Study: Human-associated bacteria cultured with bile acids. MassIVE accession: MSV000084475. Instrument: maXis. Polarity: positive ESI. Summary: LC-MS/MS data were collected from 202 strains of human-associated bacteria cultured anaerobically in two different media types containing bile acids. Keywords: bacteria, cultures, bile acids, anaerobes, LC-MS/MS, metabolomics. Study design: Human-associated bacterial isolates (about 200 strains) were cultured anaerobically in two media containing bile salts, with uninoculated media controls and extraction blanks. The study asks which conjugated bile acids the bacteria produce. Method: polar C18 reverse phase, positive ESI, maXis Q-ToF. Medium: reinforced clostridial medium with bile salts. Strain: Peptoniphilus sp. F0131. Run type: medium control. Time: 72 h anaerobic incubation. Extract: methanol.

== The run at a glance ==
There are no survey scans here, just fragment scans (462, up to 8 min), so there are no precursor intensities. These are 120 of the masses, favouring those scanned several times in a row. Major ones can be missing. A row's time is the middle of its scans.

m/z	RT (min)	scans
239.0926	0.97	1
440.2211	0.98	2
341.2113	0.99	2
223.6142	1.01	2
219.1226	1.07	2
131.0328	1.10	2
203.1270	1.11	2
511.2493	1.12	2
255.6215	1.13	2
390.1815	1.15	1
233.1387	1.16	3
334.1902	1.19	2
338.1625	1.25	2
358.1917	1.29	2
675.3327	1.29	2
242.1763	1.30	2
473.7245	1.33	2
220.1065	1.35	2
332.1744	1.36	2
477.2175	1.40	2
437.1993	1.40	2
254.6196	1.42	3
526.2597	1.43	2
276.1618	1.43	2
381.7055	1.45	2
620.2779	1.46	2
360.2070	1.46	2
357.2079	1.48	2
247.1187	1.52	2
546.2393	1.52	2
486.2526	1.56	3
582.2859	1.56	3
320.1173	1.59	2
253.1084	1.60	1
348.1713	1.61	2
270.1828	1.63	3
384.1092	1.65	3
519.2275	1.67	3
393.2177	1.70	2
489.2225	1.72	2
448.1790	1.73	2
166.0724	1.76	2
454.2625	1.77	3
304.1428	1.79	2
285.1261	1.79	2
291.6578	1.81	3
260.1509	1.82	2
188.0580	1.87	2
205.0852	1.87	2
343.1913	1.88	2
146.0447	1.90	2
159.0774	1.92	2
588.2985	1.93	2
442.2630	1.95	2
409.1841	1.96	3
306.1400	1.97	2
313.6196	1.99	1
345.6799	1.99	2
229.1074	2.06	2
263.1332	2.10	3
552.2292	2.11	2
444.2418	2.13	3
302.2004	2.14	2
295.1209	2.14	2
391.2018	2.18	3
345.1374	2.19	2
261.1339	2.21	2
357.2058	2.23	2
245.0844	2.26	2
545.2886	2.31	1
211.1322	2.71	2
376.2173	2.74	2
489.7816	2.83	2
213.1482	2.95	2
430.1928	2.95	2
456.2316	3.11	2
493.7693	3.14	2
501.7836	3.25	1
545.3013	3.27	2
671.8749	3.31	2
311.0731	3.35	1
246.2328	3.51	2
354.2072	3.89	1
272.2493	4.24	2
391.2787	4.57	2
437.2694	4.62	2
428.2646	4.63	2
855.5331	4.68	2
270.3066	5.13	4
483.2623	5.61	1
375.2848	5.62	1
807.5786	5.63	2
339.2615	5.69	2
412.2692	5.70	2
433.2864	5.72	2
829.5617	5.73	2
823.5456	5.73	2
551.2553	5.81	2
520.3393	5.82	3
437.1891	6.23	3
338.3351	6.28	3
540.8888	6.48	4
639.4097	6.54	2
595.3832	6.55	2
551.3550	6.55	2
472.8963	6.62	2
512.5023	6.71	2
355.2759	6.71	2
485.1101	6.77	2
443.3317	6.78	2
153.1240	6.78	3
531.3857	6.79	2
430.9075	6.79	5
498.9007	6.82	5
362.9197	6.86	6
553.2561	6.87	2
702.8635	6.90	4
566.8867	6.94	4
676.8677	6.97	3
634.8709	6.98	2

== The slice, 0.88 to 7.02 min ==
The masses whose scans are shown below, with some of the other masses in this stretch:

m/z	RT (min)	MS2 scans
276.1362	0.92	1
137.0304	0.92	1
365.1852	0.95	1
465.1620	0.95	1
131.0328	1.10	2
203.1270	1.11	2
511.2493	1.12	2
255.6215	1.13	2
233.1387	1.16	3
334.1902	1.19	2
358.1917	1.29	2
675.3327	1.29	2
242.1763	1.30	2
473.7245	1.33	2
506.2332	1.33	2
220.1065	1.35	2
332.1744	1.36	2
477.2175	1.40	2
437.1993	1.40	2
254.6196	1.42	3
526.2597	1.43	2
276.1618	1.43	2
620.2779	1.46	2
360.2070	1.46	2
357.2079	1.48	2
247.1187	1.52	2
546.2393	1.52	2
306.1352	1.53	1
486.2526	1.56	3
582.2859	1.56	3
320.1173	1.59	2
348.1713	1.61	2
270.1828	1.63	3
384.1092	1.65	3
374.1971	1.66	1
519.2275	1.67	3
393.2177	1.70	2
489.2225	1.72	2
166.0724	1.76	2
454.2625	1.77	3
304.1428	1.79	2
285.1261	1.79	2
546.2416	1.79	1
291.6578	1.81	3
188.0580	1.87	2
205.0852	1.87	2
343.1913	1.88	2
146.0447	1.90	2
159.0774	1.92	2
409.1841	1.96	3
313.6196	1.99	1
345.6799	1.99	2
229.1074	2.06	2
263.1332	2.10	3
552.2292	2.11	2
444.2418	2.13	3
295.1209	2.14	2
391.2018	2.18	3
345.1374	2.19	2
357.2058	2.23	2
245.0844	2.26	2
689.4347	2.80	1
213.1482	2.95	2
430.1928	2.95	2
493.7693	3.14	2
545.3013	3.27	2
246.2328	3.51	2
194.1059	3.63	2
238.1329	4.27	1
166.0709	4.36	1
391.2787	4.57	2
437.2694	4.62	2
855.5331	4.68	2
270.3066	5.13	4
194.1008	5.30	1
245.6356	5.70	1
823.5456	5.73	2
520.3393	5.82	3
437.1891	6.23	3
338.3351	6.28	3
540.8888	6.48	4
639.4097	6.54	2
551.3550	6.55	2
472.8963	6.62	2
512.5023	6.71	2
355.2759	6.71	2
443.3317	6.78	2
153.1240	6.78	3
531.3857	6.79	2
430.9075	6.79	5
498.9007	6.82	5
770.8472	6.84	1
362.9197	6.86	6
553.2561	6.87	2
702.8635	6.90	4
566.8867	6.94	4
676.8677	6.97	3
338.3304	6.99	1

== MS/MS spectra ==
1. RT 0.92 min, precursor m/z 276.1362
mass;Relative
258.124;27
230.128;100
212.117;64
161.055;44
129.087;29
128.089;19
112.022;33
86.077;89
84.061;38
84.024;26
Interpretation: Unassigned.

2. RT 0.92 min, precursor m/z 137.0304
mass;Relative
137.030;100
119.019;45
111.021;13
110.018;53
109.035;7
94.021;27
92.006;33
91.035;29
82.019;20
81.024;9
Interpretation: Losses from the precursor: H2O to 119.019, CO to 109.035.

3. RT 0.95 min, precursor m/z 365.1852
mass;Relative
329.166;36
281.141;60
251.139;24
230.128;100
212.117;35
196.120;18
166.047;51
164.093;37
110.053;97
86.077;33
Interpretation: No annotation.

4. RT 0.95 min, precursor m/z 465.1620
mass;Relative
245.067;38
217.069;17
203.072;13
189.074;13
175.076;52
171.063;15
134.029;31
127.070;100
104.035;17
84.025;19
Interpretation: Ion formula probably C17H29N4O9S+. This scan alone may not settle the call. Estimated probability 0.64.
Fragment ions:
- 245.067 C11H9N4O3+
- 189.074 C12H13S+
- 175.076 C11H11O2+
- 171.063 C6H9N3O3+•
- 104.035 C3H6NO3+
Possible structures for C17H28N4O9S [M+H]+ (probability):
- CSCCC(NC(=O)C(C)N)C(=O)NC(CCC(=O)O)C(=O)NC(CC(=O)O)C(=O)O (in silico) (0.12)
- something else (0.88)

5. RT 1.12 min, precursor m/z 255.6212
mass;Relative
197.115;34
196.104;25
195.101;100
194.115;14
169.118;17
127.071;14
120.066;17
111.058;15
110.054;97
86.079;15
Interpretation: Unknown.

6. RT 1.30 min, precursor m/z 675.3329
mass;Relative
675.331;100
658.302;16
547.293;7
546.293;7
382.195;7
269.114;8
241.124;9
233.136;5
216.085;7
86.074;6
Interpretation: Likely formula C27H46N8O12 ([M+H]+, ion C27H47N8O12+). This scan alone may not settle the call. Estimated probability 0.81.
Fragment ions:
- 675.331 C27H47N8O12+ precursor
- 658.302 C27H44N7O12+ (NH3 lost)
- 547.293 C19H43N6O12+
- 233.136 C7H17N6O3+
Possible structures for C27H46N8O12 [M+H]+ (probability):
- CC(C)CC(NC(=O)C(CCC(=O)O)NC(=O)C(N)CCCN=C(N)N)C(=O)NC(CCC(=O)O)C(=O)NC(CCC(=O)O)C(=O)O (0.13)
- CCC(C)C(NC(=O)C(CCC(=O)O)NC(=O)C(N)CCCNC(=N)N)C(=O)NC(CCC(=O)O)C(=O)NC(CCC(=O)O)C(=O)O (in silico) (0.04)
- something else (0.83)

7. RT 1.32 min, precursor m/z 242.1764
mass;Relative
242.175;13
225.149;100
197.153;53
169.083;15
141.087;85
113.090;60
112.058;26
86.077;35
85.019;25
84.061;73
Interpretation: Ion formula probably C13H24NO3+. Much of the strong signal is not assigned to this ion.

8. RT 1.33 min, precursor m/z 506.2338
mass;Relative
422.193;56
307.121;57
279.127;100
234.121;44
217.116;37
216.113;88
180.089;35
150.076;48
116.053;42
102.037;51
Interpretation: Ion formula probably C21H36N3O11+. This scan alone may not settle the call. Estimated probability 0.84.
Fragment ions:
- 422.193 C20H28N3O7+
- 216.113 C12H14N3O+
- 180.089 C9H12N2O2+•
- 150.076 C5H12NO4+

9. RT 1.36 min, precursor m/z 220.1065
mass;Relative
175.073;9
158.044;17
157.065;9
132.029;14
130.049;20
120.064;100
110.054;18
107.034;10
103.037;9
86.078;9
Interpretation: Unassigned.

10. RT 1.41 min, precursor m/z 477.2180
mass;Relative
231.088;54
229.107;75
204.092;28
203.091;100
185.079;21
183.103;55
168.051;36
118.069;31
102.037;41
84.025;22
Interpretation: Likely formula C19H32N4O10 ([M+H]+, ion C19H33N4O10+). This scan alone may not settle the call. Estimated probability 0.88.
Fragment ions:
- 231.088 C11H11N4O2+
- 203.091 C9H15O5+
- 185.079 C7H11N3O3+•
- 183.103 C10H15O3+
- 168.051 C4H10NO6+
Possible structures for C19H32N4O10 [M+H]+ (probability):
- CC(C)C(NC(=O)C(CCC(=O)O)NC(=O)C(CCC(=O)O)NC(=O)C(N)C(C)O)C(=O)O (in silico) (0.12)
- something else (0.88)

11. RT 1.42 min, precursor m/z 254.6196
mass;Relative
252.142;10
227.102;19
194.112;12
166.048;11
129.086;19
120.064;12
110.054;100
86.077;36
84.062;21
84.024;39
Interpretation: Not annotated.

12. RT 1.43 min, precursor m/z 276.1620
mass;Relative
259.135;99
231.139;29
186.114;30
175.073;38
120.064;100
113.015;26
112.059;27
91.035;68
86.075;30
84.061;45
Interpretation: Losses from the precursor: NH3 to 259.135.

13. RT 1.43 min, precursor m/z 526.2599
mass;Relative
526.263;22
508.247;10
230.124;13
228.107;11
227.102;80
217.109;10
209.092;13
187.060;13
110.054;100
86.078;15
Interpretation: Ion formula probably C22H36N7O8+. This scan alone may not settle the call.

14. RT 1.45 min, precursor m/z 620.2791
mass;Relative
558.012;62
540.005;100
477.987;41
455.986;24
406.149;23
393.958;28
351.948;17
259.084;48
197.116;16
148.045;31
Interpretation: The ion is C25H42N5O13+. This scan alone may not settle the call. Much of the strong signal is not assigned to this ion.

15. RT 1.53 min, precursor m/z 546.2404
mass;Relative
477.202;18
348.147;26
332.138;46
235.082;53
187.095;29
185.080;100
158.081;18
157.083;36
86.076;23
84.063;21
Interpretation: Ion formula probably C22H36N5O11+. This scan alone may not settle the call. Estimated probability 0.76.
Fragment ions:
- 332.138 C17H20N2O5+•
- 185.080 C9H13O4+
- 158.081 C7H12NO3+

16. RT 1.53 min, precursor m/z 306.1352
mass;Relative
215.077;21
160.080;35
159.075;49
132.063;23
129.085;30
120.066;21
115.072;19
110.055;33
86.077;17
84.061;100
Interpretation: Small ions: 120.066 C4H10NO3+.

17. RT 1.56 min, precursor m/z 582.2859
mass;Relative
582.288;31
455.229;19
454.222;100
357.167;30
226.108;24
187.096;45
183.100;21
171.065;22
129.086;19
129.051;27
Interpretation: Ion formula probably C25H40N7O9+. This scan alone may not settle the call. Estimated probability 0.60.
Fragment ions:
- 582.288 C25H40N7O9+ precursor
- 454.222 C22H28N7O4+
- 187.096 C9H15O4+
- 171.065 C8H11O4+

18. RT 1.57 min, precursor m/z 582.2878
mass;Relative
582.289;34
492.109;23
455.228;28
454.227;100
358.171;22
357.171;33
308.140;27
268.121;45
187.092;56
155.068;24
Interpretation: Ion formula probably C25H40N7O9+. This scan alone may not settle the call. Estimated probability 0.71.
Fragment ions:
- 582.289 C25H40N7O9+ precursor
- 454.227 C15H32N7O9+
- 358.171 C14H24N5O6+
- 308.140 C18H18N3O2+
- 268.121 C16H16N2O2+•
Possible structures for C25H39N7O9 [M+H]+ (probability):
- CC(N)C(=O)NCC(=O)N1CCCC1C(=O)N1CC(O)CC1C(=O)NCC(=O)N1CCCC1C(=O)NC(C)C(=O)O (in silico) (0.10)
- something else (0.90)

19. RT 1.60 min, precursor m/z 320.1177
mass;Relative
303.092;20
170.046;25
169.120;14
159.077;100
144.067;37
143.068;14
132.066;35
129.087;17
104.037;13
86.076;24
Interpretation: Ion formula probably C14H18N5O2S+.

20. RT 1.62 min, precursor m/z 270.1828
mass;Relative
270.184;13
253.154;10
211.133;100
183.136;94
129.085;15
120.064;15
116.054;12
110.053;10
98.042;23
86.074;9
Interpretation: Candidate ion formulas, none certain: C13H24N3O3+ 0.35.

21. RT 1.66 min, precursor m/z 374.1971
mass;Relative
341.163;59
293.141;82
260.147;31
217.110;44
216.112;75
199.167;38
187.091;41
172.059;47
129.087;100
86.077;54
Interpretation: Ion formula probably C21H28NO5+. Much of the strong signal is not assigned to this ion.

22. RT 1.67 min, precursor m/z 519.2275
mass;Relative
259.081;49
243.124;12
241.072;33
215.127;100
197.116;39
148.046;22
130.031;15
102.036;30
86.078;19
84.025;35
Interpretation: Likely formula C21H34N4O11 ([M+H]+, ion C21H35N4O11+). This scan alone may not settle the call. Estimated probability 0.73.
Fragment ions:
- 215.127 C11H19O4+
- 197.116 C9H15N3O2+•
Possible structures for C21H34N4O11 [M+H]+ (probability):
- CC(C)CC(NC(=O)C(N)CCC(=O)O)C(=O)NC(CCC(=O)O)C(=O)NC(CCC(=O)O)C(=O)O (in silico) (0.11)
- something else (0.89)

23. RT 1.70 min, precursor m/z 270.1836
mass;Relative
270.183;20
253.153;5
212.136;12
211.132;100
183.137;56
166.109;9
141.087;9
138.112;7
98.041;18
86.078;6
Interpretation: Candidate ion formulas, none certain: C11H29NO4P+ 0.18.

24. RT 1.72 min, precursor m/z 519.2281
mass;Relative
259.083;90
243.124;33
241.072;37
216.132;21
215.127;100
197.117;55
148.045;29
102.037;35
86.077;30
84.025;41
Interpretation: Likely formula C21H34N4O11 ([M+H]+, ion C21H35N4O11+). Estimated probability 0.85. Likely class: Polypeptides. This scan alone may not settle the call.
Fragment ions:
- 259.083 C12H11N4O3+
- 243.124 C13H15N4O+
- 215.127 C11H19O4+
- 197.117 C11H17O3+
Possible structures for C21H34N4O11 [M+H]+ (probability):
- CC(C)CC(NC(=O)C(N)CCC(=O)O)C(=O)NC(CCC(=O)O)C(=O)NC(CCC(=O)O)C(=O)O (in silico) (0.12)
- something else (0.88)

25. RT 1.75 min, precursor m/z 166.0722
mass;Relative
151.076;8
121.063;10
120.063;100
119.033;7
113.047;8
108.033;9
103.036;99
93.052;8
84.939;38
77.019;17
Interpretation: Unassigned.

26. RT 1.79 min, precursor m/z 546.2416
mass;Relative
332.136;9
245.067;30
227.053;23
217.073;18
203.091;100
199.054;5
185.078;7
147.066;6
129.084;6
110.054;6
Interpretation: Likely formula C22H35N5O11 ([M+H]+, ion C22H36N5O11+). This scan alone may not settle the call. Estimated probability 0.91.
Fragment ions:
- 227.053 C8H9N3O5+•
- 217.073 C10H9N4O2+
- 203.091 C9H15O5+
Possible structures for C22H35N5O11 [M+H]+ (probability):
- CC(C)C(NC(=O)C(CC(=O)O)NC(=O)C(N)CCC(=O)O)C(=O)N1CCCC1C(=O)NC(CO)C(=O)O (in silico) (0.09)
- CC(C)C(NC(=O)C(CCC(=O)O)NC(=O)C(N)CC(=O)O)C(=O)N1CCCC1C(=O)NC(CO)C(=O)O (in silico) (0.06)
- something else (0.85)

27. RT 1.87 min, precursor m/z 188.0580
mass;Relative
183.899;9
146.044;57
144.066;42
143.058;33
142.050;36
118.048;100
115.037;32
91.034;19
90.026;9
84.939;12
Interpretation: Unknown.

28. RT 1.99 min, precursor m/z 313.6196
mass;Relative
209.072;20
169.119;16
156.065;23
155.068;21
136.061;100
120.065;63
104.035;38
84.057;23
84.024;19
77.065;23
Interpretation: Small ions: 104.035 C3H6NO3+.

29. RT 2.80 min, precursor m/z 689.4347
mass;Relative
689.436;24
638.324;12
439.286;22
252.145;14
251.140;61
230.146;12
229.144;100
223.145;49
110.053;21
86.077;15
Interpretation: Likely formula C34H56N8O7 ([M+H]+, ion C34H57N8O7+). This scan alone may not settle the call. Estimated probability 0.87.
Fragment ions:
- 689.436 C34H57N8O7+ precursor
- 251.140 C13H19N2O3+
- 223.145 C12H19N2O2+
Possible structures for C34H56N8O7 [M+H]+ (probability):
- CC(C)CC(NC(=O)C1CCCN1C(=O)C(CC(C)C)NC(=O)C1CCCN1C(=O)C(CC(C)C)NC(=O)C(N)Cc1cnc[nH]1)C(=O)O (0.22)
- something else (0.78)

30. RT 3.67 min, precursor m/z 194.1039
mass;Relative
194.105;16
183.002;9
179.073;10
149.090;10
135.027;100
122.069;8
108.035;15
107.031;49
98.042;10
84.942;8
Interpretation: Ion formula probably C8H12N5O+. This scan alone may not settle the call. Much of the strong signal is not assigned to this ion.

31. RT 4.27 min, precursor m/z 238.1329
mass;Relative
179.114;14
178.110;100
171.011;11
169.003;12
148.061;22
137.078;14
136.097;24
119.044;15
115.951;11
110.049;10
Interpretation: Unknown.

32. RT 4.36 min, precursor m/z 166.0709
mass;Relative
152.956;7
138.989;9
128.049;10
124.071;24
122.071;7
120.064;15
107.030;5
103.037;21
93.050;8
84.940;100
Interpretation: Small ions: 122.071 C6H8N3+.

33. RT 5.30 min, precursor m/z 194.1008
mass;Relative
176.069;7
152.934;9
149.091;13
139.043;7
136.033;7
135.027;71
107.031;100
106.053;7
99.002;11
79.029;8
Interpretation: Losses from the precursor: C3H9N to 135.027. Small ions: 149.091 C5H13N2O3+.

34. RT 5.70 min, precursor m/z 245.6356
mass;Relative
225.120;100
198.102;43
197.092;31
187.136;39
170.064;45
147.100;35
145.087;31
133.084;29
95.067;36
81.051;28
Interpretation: No annotation.

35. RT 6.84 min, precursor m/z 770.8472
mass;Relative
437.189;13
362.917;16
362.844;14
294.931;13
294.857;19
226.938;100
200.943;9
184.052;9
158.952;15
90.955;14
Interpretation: Reads as salt cluster ion. This scan alone may not settle the call. Estimated probability 0.80.

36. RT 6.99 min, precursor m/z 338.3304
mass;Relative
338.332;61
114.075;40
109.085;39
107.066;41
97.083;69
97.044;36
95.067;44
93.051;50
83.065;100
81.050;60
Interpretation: Unknown.

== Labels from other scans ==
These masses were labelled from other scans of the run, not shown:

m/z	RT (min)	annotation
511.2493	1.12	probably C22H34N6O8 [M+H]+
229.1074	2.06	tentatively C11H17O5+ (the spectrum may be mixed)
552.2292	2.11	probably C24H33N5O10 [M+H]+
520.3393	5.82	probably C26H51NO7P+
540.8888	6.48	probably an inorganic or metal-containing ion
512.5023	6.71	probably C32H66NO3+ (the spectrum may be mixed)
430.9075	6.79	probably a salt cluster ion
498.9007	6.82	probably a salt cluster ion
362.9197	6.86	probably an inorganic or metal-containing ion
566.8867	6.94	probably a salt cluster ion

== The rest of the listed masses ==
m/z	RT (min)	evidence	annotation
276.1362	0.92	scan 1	not assigned
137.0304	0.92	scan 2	not assigned
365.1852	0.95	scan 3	not assigned
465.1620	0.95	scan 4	tentatively C17H29N4O9S+
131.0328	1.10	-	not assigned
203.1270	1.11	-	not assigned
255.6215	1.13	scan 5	not assigned
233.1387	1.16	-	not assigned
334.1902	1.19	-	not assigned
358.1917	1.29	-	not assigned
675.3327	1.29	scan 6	probably C27H46N8O12 [M+H]+
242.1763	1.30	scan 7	tentatively C13H24NO3+ (the spectrum may be mixed)
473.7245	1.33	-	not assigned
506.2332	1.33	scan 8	tentatively C21H36N3O11+
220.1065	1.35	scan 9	not assigned
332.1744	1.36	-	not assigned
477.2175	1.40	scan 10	probably C19H32N4O10 [M+H]+
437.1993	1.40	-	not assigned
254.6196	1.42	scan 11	not assigned
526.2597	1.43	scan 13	tentatively C22H36N7O8+
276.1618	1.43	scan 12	not assigned
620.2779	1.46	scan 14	probably C25H42N5O13+ (the spectrum may be mixed)
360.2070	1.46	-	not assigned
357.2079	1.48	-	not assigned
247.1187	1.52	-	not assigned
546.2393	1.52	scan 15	tentatively C22H36N5O11+
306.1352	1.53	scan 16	not assigned
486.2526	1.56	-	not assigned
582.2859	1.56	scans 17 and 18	tentatively C25H40N7O9+
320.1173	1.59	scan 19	tentatively C14H18N5O2S+
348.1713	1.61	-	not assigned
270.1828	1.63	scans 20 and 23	not assigned
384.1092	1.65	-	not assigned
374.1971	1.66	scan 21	tentatively C21H28NO5+ (the spectrum may be mixed)
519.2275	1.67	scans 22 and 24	probably C21H34N4O11 [M+H]+
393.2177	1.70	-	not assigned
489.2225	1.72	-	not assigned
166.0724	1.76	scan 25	not assigned
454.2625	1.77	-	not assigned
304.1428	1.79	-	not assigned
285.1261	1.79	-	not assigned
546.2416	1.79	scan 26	probably C22H35N5O11 [M+H]+
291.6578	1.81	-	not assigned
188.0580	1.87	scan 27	not assigned
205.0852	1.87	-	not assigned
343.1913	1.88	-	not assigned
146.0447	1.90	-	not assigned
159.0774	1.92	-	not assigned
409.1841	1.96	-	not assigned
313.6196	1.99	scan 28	not assigned
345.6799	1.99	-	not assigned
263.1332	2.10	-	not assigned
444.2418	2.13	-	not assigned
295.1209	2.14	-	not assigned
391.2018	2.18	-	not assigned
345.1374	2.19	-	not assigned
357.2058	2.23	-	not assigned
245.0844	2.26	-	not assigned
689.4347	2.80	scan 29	probably C34H56N8O7 [M+H]+
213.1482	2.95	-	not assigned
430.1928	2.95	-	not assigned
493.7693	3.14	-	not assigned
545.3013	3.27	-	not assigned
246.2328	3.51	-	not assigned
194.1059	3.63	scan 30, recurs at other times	tentatively C8H12N5O+ (the spectrum may be mixed) (perhaps background, or a peak's tail)
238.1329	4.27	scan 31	not assigned
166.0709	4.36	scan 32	not assigned
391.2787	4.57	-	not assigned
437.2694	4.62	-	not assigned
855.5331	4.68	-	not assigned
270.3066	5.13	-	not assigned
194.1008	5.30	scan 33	not assigned
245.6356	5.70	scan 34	not assigned
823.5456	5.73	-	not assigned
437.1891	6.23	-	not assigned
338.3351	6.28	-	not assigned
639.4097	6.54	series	probably an ethoxylated polymer, one of a series with steps of C2H4O
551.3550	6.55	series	probably an ethoxylated polymer, one of a series with steps of C2H4O
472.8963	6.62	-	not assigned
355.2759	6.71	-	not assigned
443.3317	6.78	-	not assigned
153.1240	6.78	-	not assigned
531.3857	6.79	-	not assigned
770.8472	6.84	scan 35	probably a salt cluster ion
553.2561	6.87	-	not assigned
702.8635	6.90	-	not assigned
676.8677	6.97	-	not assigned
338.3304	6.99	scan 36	not assigned